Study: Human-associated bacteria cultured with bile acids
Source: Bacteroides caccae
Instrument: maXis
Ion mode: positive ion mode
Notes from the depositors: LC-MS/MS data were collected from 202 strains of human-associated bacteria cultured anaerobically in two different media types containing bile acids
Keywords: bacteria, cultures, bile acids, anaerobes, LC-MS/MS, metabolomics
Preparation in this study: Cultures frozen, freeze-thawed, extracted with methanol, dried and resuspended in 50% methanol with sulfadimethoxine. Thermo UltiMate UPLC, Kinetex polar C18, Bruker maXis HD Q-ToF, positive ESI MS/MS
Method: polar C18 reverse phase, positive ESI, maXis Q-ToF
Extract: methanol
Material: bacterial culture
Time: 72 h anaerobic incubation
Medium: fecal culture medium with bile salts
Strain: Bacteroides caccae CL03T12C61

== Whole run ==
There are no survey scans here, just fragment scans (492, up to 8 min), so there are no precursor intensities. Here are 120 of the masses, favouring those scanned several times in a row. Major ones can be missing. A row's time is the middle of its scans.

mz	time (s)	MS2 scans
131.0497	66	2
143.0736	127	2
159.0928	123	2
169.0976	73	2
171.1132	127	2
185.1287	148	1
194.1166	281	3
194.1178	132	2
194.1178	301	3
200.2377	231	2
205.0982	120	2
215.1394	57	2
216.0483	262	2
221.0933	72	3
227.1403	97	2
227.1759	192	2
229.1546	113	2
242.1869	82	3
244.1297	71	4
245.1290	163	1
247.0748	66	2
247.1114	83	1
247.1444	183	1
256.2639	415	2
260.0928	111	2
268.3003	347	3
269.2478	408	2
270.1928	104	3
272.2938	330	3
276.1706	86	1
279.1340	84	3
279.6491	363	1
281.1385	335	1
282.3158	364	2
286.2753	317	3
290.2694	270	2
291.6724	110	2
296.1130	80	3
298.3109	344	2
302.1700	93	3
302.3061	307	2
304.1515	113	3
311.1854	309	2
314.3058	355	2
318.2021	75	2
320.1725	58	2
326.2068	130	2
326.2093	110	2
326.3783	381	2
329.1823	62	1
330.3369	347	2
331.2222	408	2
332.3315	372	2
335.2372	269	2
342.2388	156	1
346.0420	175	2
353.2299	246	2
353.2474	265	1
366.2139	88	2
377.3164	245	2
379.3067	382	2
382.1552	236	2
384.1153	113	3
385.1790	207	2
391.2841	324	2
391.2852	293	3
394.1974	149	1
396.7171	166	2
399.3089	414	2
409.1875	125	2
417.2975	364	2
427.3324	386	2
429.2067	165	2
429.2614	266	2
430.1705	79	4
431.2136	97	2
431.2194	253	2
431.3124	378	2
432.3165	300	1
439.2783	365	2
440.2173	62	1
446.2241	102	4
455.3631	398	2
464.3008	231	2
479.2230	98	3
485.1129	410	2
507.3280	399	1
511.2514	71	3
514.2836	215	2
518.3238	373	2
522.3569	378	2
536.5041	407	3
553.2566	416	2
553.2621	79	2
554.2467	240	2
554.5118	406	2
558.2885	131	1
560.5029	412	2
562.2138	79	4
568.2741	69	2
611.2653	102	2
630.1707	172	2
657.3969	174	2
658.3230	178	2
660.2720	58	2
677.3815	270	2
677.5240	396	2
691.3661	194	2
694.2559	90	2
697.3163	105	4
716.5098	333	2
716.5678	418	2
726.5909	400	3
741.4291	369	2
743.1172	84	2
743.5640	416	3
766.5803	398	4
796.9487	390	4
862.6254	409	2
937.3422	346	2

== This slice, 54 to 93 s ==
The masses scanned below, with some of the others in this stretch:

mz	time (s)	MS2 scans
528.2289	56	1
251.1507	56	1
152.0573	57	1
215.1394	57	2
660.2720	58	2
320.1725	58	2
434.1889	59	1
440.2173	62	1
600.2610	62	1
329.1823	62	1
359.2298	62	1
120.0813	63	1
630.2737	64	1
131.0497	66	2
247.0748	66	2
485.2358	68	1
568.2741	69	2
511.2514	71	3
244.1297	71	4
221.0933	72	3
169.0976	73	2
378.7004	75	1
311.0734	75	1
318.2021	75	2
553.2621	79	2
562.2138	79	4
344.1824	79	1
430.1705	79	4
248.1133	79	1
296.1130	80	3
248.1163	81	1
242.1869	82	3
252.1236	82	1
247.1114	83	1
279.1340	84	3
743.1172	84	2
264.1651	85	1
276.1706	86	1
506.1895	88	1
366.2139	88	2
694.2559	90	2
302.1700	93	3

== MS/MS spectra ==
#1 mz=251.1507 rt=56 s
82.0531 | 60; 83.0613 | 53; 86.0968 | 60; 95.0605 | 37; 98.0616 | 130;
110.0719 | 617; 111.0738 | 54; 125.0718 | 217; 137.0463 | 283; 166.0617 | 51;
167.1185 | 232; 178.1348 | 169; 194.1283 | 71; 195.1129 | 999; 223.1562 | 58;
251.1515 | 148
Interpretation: Likely formula C12H18N4O2 ([M+H]+, ion C12H19N4O2+). Likely class: Carboxylic acids and derivatives.
Candidates for C12H18N4O2 [M+H]+, with the chance of each:
Cyclo(histidyl-leucyl), CC(C)CC1NC(=O)C(Cc2cnc[nH]2)NC1=O, p=0.37
other, p=0.63
Assigned peaks:
83.0613 C4H7N2+
86.0968 C5H12N+
110.0719 C5H8N3+
125.0718 C6H9N2O+
137.0463 C5H5N4O+
166.0617 C7H8N3O2+
167.1185 C9H15N2O+
178.1348 C10H16N3+
194.1283 C10H16N3O+
195.1129 C10H15N2O2+
223.1562 C11H19N4O+
251.1515 precursor

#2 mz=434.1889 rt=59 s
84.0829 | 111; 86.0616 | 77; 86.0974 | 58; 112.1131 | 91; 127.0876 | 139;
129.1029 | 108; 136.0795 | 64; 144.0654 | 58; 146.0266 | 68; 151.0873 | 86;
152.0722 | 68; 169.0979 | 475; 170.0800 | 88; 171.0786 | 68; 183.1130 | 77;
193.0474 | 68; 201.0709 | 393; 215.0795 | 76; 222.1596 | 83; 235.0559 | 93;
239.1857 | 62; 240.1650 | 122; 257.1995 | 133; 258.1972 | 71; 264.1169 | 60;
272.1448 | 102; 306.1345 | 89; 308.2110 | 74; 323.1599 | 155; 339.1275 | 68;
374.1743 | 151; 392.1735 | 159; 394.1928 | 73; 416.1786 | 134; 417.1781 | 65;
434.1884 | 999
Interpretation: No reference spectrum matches. Formula: undetermined. Precursor loses H2O to 416.1786. By mass alone: 144.0654 C6H10NO3+, 129.1029 C6H13N2O+, 127.0876 C6H11N2O+, 112.1131 C7H14N+, 86.0974 C5H12N+.

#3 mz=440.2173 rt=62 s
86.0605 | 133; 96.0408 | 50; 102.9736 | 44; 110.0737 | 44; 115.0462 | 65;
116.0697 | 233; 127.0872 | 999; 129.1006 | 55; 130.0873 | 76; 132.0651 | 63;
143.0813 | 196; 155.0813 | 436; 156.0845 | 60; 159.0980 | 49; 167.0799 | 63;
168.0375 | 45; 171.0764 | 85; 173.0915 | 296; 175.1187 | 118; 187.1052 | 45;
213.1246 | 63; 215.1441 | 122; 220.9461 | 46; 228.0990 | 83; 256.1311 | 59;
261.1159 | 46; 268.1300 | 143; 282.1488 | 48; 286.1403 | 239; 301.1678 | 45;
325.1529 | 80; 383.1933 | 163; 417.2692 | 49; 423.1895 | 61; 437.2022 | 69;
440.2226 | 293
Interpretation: [M+H]+ of C19H29N5O7; a weak lead is NCC(=O)N1CCCC1C(=O)N1CC(O)CC1C(=O)NCC(=O)N1CCCC1C(=O)O or something close to it.
Assigned peaks:
86.0605 C4H8NO+
127.0872 C6H11N2O+
130.0873 C6H12NO2+
132.0651 C5H10NO3+
143.0813 C6H11N2O2+
155.0813 C7H11N2O2+
171.0764 C7H11N2O3+
175.1187 C6H15N4O2+
213.1246 C10H17N2O3+
215.1441 C15H19O+
228.0990 C9H14N3O4+
268.1300 C12H18N3O4+
286.1403 C12H20N3O5+
383.1933 C17H27N4O6+
423.1895 C19H27N4O7+

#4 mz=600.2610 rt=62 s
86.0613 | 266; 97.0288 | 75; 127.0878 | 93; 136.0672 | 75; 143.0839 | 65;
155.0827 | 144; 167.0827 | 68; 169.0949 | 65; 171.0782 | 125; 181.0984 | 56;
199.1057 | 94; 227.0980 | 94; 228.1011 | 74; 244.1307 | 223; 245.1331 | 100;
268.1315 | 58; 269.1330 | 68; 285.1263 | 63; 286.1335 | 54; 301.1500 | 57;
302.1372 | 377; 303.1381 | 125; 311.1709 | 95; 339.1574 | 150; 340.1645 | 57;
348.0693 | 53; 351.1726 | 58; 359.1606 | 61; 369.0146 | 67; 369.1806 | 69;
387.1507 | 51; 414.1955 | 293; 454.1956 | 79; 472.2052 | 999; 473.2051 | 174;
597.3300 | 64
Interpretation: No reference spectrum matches. Formula: undetermined. By mass alone: 127.0878 C6H11N2O+, 97.0288 C5H5O2+.

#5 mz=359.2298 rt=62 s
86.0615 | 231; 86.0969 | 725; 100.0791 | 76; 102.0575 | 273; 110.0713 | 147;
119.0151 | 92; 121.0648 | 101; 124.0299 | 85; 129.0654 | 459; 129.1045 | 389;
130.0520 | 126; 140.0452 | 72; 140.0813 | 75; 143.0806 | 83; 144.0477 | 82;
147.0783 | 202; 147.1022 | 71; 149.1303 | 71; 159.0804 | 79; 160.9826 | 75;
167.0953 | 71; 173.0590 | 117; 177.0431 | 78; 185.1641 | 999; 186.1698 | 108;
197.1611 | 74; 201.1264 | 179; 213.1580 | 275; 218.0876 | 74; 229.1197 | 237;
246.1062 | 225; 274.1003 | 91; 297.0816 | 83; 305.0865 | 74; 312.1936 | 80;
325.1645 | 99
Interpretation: Best ion formula, uncertain: C16H31N4O5+. This scan alone may not settle the call.

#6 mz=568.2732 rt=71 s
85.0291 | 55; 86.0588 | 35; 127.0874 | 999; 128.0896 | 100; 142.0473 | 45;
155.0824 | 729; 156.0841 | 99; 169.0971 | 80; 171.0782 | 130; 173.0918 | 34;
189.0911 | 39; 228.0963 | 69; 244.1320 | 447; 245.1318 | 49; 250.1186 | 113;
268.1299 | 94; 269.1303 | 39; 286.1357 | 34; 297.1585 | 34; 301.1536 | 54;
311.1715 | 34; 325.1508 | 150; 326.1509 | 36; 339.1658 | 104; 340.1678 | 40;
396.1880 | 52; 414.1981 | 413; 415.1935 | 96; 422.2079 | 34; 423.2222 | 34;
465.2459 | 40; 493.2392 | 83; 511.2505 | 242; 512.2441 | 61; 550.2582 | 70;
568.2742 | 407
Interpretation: Likely formula C24H37N7O9 ([M+H]+, ion C24H38N7O9+). Likely class: Polypeptides.
Assigned peaks:
85.0291 C4H5O2+
127.0874 C6H11N2O+
155.0824 C7H11N2O2+
169.0971 C8H13N2O2+
244.1320 C11H14N7+
245.1318 C19H17+
250.1186 C12H16N3O3+
396.1880 C17H26N5O6+
414.1981 C17H28N5O7+
415.1935 C16H27N6O7+
465.2459 C21H33N6O6+
493.2392 C22H33N6O7+
511.2505 C22H35N6O8+
568.2742 precursor

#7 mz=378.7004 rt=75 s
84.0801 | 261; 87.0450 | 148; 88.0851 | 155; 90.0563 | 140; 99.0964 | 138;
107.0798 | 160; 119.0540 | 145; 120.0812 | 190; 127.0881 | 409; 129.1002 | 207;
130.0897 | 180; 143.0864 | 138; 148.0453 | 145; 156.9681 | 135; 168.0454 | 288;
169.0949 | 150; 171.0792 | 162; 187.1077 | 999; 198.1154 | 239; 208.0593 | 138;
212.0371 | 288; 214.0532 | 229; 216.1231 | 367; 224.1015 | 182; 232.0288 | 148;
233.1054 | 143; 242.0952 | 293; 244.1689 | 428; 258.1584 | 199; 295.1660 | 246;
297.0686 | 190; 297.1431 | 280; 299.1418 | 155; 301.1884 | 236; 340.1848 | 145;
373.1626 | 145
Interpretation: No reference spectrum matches. Formula: undetermined. By mass alone: 143.0864 C11H11+, 120.0812 C8H10N+, 87.0450 C4H7O2+, 84.0801 C5H10N+. Often a marker: 120.0812 (phenylalanine immonium), 84.0801 (lysine or pipecolate immonium); isomers are possible.

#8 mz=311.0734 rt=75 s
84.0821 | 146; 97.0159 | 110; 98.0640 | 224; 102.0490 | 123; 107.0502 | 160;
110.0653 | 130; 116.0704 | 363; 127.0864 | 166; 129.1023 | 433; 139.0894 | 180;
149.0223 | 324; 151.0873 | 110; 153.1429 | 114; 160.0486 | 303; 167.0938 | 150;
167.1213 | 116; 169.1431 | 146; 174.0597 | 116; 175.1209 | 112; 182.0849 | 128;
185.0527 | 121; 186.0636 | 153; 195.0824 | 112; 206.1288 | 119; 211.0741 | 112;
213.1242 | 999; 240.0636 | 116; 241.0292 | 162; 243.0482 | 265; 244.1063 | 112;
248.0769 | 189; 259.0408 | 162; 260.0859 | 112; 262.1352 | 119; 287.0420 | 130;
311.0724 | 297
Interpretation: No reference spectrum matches. Candidate ion formulas, none certain: C10H19N2O5S2+, score 0.11. By mass alone: 116.0704 C5H10NO2+, 107.0502 C7H7O+.

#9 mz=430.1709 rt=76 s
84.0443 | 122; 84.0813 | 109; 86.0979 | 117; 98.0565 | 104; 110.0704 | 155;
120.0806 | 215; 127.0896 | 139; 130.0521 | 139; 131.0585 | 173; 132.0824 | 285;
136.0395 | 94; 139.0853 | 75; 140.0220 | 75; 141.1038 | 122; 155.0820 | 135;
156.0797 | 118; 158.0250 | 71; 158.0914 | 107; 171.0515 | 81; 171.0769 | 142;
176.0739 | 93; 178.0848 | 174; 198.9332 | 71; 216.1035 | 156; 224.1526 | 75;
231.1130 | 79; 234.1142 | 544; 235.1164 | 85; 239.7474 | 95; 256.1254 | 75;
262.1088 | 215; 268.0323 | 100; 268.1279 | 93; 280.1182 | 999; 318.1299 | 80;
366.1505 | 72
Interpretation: Likely formula C19H27NO10 ([M+H]+, ion C19H28NO10+). This scan alone may not settle the call.
Assigned peaks:
84.0443 C4H6NO+
84.0813 C5H10N+
120.0806 C8H10N+
136.0395 C7H6NO2+
216.1035 C13H14NO2+
234.1142 C13H16NO3+
262.1088 C14H16NO4+
280.1182 C14H18NO5+

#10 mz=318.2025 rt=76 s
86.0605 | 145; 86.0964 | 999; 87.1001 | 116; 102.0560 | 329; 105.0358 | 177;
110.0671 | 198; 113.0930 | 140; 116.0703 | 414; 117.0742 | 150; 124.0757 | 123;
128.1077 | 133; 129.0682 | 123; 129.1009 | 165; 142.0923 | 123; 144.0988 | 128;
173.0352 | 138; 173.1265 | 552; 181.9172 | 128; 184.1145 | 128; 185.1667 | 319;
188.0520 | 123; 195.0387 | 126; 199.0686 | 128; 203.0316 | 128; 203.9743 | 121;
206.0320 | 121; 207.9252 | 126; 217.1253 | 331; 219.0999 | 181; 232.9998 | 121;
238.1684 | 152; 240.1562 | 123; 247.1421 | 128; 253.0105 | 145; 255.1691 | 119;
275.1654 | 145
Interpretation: Best ion formula, uncertain: C14H28N3O5+. This scan alone may not settle the call. Much of the strong signal is not assigned to this ion.

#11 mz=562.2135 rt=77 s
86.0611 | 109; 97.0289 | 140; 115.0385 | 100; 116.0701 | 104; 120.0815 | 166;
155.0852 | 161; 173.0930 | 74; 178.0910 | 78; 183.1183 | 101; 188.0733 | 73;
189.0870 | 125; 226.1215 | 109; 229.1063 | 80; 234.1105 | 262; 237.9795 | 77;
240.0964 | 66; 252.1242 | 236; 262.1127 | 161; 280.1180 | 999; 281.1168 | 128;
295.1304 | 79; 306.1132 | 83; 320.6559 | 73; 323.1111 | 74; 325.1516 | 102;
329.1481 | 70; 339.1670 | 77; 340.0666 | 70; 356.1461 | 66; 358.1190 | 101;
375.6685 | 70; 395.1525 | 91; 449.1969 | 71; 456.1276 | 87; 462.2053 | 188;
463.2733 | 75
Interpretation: Best ion formula, uncertain: C24H36NO14+. This scan alone may not settle the call.
Assigned peaks:
86.0611 C4H8NO+
97.0289 C5H5O2+
115.0385 C5H7O3+
116.0701 C5H10NO2+
120.0815 C8H10N+
155.0852 C12H11+
183.1183 C14H15+
226.1215 C12H18O4+•
229.1063 C11H17O5+
252.1242 C13H18NO4+
280.1180 C14H18NO5+
281.1168 C18H17O3+
306.1132 C19H16NO3+
325.1516 C13H25O9+
339.1670 C14H27O9+
340.0666 C14H14NO9+

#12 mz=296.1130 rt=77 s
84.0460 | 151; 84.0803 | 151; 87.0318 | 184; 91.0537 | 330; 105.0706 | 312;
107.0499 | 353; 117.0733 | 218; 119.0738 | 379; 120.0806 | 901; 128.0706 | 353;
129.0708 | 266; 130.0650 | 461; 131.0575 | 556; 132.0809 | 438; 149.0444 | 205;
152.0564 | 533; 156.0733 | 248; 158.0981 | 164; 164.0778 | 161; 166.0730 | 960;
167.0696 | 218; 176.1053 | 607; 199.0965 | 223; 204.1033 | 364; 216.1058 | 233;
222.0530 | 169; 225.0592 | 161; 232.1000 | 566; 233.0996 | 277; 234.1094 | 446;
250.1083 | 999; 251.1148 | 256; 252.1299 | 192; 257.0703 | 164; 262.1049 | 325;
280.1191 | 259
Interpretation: Likely 2-[[(1R)-1-carboxy-2-phenylethyl]amino]pentanedioic acid, O=C(O)CCC(NC(Cc1ccccc1)C(=O)O)C(=O)O (C14H17NO6, [M+H]+).
Candidates for C14H17NO6 [M+H]+, with the chance of each:
2-[[(1R)-1-carboxy-2-phenylethyl]amino]pentanedioic acid, O=C(O)CCC(NC(Cc1ccccc1)C(=O)O)C(=O)O, p=0.76
O=C(O)CCC(C(=O)O)N1C(=O)C2C3CCC(C3)C2C1=O, p=0.03
other, p=0.21
Assigned peaks:
84.0803 C5H10N+
91.0537 C7H7+ benzyl/tropylium
105.0706 C8H9+
107.0499 C7H7O+
119.0738 C8H9N+•
120.0806 C8H10N+ phenylalanine immonium
128.0706 C6H10NO2+
129.0708 C10H9+
130.0650 C9H8N+
132.0809 C9H10N+
149.0444 C5H9O5+
152.0564 C4H10NO5+
167.0696 C9H11O3+
199.0965 C10H15O4+
204.1033 C12H14NO2+
222.0530 C11H10O5+•
250.1083 C13H16NO4+
251.1148 C13H17NO4+•

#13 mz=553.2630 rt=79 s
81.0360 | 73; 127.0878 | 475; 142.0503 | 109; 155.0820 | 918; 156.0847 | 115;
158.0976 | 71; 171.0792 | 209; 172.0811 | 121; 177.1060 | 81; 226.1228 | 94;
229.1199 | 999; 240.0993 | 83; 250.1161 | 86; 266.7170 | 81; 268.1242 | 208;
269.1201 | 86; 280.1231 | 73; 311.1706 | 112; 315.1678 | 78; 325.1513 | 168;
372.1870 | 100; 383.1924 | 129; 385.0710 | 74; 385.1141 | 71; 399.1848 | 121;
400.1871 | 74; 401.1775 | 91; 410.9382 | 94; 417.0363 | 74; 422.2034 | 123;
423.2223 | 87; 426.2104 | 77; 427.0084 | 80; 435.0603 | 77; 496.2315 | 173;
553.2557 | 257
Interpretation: Best ion formula, uncertain: C24H37N6O9+.
Candidates for C24H36N6O9 [M+H]+, with the chance of each:
NCC(=O)N1CCCC1C(=O)N1CC(O)CC1C(=O)NCC(=O)N1CCCC1C(=O)N1CC(O)CC1C(=O)O, p=0.32
other, p=0.68
Assigned peaks:
127.0878 C6H11N2O+
142.0503 C6H8NO3+
155.0820 C7H11N2O2+
158.0976 C11H12N+
171.0792 C10H9N3+•
226.1228 C15H16NO+
240.0993 C10H14N3O4+
250.1161 C7H16N5O5+
268.1242 C7H18N5O6+
269.1201 C6H17N6O6+
315.1678 C13H23N4O5+
372.1870 C15H26N5O6+
383.1924 C17H27N4O6+
399.1848 C12H27N6O9+
400.1871 C21H26N3O5+
401.1775 C15H25N6O7+
422.2034 C19H28N5O6+
496.2315 C23H34N3O9+

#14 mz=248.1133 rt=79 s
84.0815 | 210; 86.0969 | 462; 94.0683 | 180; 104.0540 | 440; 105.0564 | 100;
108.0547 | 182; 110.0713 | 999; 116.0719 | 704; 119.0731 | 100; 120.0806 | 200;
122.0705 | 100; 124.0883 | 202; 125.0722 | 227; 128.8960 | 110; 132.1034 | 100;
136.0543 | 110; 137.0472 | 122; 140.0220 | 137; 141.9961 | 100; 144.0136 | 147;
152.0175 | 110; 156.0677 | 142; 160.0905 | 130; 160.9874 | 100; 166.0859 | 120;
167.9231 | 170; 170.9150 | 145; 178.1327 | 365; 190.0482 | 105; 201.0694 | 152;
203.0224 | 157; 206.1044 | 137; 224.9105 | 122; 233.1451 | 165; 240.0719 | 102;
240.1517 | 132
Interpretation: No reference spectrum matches. Formula: undetermined. Precursor loses C5H8O4 to 116.0719. By mass alone: 110.0713 C5H8N3+, 86.0969 C5H12N+, 84.0815 C5H10N+. Often a marker: 110.0713 (histidine immonium), 86.0969 (leucine or isoleucine immonium), 84.0815 (lysine or pipecolate immonium); isomers are possible.

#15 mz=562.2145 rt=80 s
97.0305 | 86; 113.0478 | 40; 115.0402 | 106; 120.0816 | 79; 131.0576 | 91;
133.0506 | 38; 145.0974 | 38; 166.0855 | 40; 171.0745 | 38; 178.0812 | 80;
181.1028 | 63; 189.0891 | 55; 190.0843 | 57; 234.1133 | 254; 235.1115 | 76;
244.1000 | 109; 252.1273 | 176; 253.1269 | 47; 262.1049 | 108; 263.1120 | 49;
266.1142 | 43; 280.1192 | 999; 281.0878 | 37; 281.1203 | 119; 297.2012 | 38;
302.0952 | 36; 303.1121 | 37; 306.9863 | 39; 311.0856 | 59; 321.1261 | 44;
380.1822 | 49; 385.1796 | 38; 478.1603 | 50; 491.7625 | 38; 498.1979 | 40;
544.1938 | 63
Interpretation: Best ion formula, uncertain: C24H36NO14+. This scan alone may not settle the call.
Assigned peaks:
120.0816 C8H10N+
234.1133 C13H16NO3+
235.1115 C17H15O+
263.1120 C11H19O7+
280.1192 C14H18NO5+

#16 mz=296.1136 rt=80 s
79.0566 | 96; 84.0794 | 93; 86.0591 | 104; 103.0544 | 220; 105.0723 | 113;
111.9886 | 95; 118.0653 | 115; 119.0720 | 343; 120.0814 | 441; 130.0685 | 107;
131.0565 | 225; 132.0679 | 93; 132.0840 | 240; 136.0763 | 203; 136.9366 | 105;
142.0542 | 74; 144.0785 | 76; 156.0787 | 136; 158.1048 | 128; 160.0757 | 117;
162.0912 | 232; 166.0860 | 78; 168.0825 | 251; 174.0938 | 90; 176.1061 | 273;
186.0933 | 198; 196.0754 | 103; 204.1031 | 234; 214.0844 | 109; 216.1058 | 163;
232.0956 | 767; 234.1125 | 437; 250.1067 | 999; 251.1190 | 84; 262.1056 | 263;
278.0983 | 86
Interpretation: Likely formula C14H17NO6 ([M+H]+, ion C14H18NO6+).
Candidates for C14H17NO6 [M+H]+, with the chance of each:
2-[[(1R)-1-carboxy-2-phenylethyl]amino]pentanedioic acid, O=C(O)CCC(NC(Cc1ccccc1)C(=O)O)C(=O)O, p=0.34
other, p=0.66
Assigned peaks:
103.0544 C8H7+
118.0653 C8H8N+
120.0814 C8H10N+
136.0763 C8H10NO+
160.0757 C10H10NO+
162.0912 C10H12NO+
166.0860 C9H12NO2+
196.0754 C13H10NO+
204.1031 C12H14NO2+
214.0844 C10H14O5+•
234.1125 C13H16NO3+
250.1067 C13H16NO4+

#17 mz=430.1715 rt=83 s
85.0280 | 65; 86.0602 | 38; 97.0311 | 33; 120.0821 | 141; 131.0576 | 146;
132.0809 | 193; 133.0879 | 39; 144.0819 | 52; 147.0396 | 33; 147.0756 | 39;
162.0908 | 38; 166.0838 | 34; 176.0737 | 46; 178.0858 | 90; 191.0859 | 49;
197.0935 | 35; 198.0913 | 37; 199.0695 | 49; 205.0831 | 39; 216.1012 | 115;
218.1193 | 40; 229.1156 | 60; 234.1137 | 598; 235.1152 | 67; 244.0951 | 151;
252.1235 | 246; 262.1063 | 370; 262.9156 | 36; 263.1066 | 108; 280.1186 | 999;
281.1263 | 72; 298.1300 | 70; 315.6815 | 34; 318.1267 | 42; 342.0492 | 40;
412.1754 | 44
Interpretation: Likely formula C19H27NO10 ([M+H]+, ion C19H28NO10+).
Assigned peaks:
85.0280 C4H5O2+
132.0809 C9H10N+
144.0819 C10H10N+
178.0858 C10H12NO2+
191.0859 C15H11+
216.1012 C13H14NO2+
218.1193 C13H16NO2+
234.1137 C13H16NO3+
244.0951 C11H16O6+•
252.1235 C13H18NO4+
263.1066 C18H15O2+
280.1186 C14H18NO5+
298.1300 C14H20NO6+

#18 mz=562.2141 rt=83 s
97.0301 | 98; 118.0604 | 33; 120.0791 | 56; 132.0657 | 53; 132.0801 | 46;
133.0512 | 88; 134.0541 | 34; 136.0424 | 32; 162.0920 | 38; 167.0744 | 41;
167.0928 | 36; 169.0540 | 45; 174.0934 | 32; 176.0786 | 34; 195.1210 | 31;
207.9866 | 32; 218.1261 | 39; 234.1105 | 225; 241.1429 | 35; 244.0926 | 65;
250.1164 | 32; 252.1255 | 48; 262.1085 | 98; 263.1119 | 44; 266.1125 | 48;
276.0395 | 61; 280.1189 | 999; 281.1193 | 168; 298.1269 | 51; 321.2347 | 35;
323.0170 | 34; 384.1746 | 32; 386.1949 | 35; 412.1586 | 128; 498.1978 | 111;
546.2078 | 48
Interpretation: Best ion formula, uncertain: C24H36NO14+. This scan alone may not settle the call.
Assigned peaks:
132.0657 C5H10NO3+
132.0801 C9H10N+
262.1085 C14H16NO4+
280.1189 C14H18NO5+
498.1978 C23H32NO11+

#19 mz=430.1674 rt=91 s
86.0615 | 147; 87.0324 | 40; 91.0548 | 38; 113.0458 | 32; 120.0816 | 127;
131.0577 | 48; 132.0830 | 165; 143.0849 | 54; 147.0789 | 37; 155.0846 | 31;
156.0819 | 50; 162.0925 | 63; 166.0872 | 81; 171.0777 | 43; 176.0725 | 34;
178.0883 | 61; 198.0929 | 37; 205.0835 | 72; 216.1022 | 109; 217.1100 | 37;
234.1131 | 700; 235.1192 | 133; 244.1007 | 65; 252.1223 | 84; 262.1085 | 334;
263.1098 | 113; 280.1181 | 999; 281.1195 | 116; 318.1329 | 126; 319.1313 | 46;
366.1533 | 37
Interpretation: Likely formula C19H27NO10 ([M+H]+, ion C19H28NO10+).
Assigned peaks:
120.0816 C8H10N+
143.0849 C11H11+
156.0819 C11H10N+
162.0925 C10H12NO+
166.0872 C9H12NO2+
216.1022 C13H14NO2+
234.1131 C13H16NO3+
252.1223 C13H18NO4+
262.1085 C14H16NO4+
280.1181 C14H18NO5+
318.1329 C17H20NO5+

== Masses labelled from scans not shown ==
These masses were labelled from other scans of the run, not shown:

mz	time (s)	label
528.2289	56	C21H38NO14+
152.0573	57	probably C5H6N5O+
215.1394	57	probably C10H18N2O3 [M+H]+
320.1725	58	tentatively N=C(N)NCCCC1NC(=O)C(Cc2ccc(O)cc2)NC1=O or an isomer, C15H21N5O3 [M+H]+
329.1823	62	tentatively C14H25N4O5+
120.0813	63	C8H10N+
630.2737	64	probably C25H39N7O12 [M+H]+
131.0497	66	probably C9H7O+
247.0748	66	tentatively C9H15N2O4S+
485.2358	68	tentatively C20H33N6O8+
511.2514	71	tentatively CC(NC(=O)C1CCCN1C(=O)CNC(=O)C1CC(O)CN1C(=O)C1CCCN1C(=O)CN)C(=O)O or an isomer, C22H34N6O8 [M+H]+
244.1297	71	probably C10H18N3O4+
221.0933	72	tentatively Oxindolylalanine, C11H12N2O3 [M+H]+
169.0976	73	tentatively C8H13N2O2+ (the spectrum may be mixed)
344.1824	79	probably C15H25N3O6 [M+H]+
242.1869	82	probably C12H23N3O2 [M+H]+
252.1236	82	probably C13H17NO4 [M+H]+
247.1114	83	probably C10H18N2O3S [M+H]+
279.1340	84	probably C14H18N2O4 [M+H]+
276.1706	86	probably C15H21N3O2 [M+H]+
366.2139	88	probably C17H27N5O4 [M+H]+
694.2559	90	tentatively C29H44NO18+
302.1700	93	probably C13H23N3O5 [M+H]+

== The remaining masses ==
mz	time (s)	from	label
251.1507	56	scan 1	probably C12H18N4O2 [M+H]+
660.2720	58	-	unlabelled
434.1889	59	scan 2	unlabelled
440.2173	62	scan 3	tentatively NCC(=O)N1CCCC1C(=O)N1CC(O)CC1C(=O)NCC(=O)N1CCCC1C(=O)O or an isomer, C19H29N5O7 [M+H]+
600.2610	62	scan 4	unlabelled
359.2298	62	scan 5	tentatively C16H31N4O5+
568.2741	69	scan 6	probably C24H37N7O9 [M+H]+
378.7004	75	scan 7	unlabelled
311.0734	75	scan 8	unlabelled
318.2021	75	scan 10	tentatively C14H28N3O5+ (the spectrum may be mixed)
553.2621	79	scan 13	tentatively C24H37N6O9+
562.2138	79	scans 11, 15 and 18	tentatively C24H36NO14+
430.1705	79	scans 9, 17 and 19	probably C19H27NO10 [M+H]+
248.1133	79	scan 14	unlabelled
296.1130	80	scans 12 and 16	likely 2-[[(1R)-1-carboxy-2-phenylethyl]amino]pentanedioic acid, C14H17NO6 [M+H]+
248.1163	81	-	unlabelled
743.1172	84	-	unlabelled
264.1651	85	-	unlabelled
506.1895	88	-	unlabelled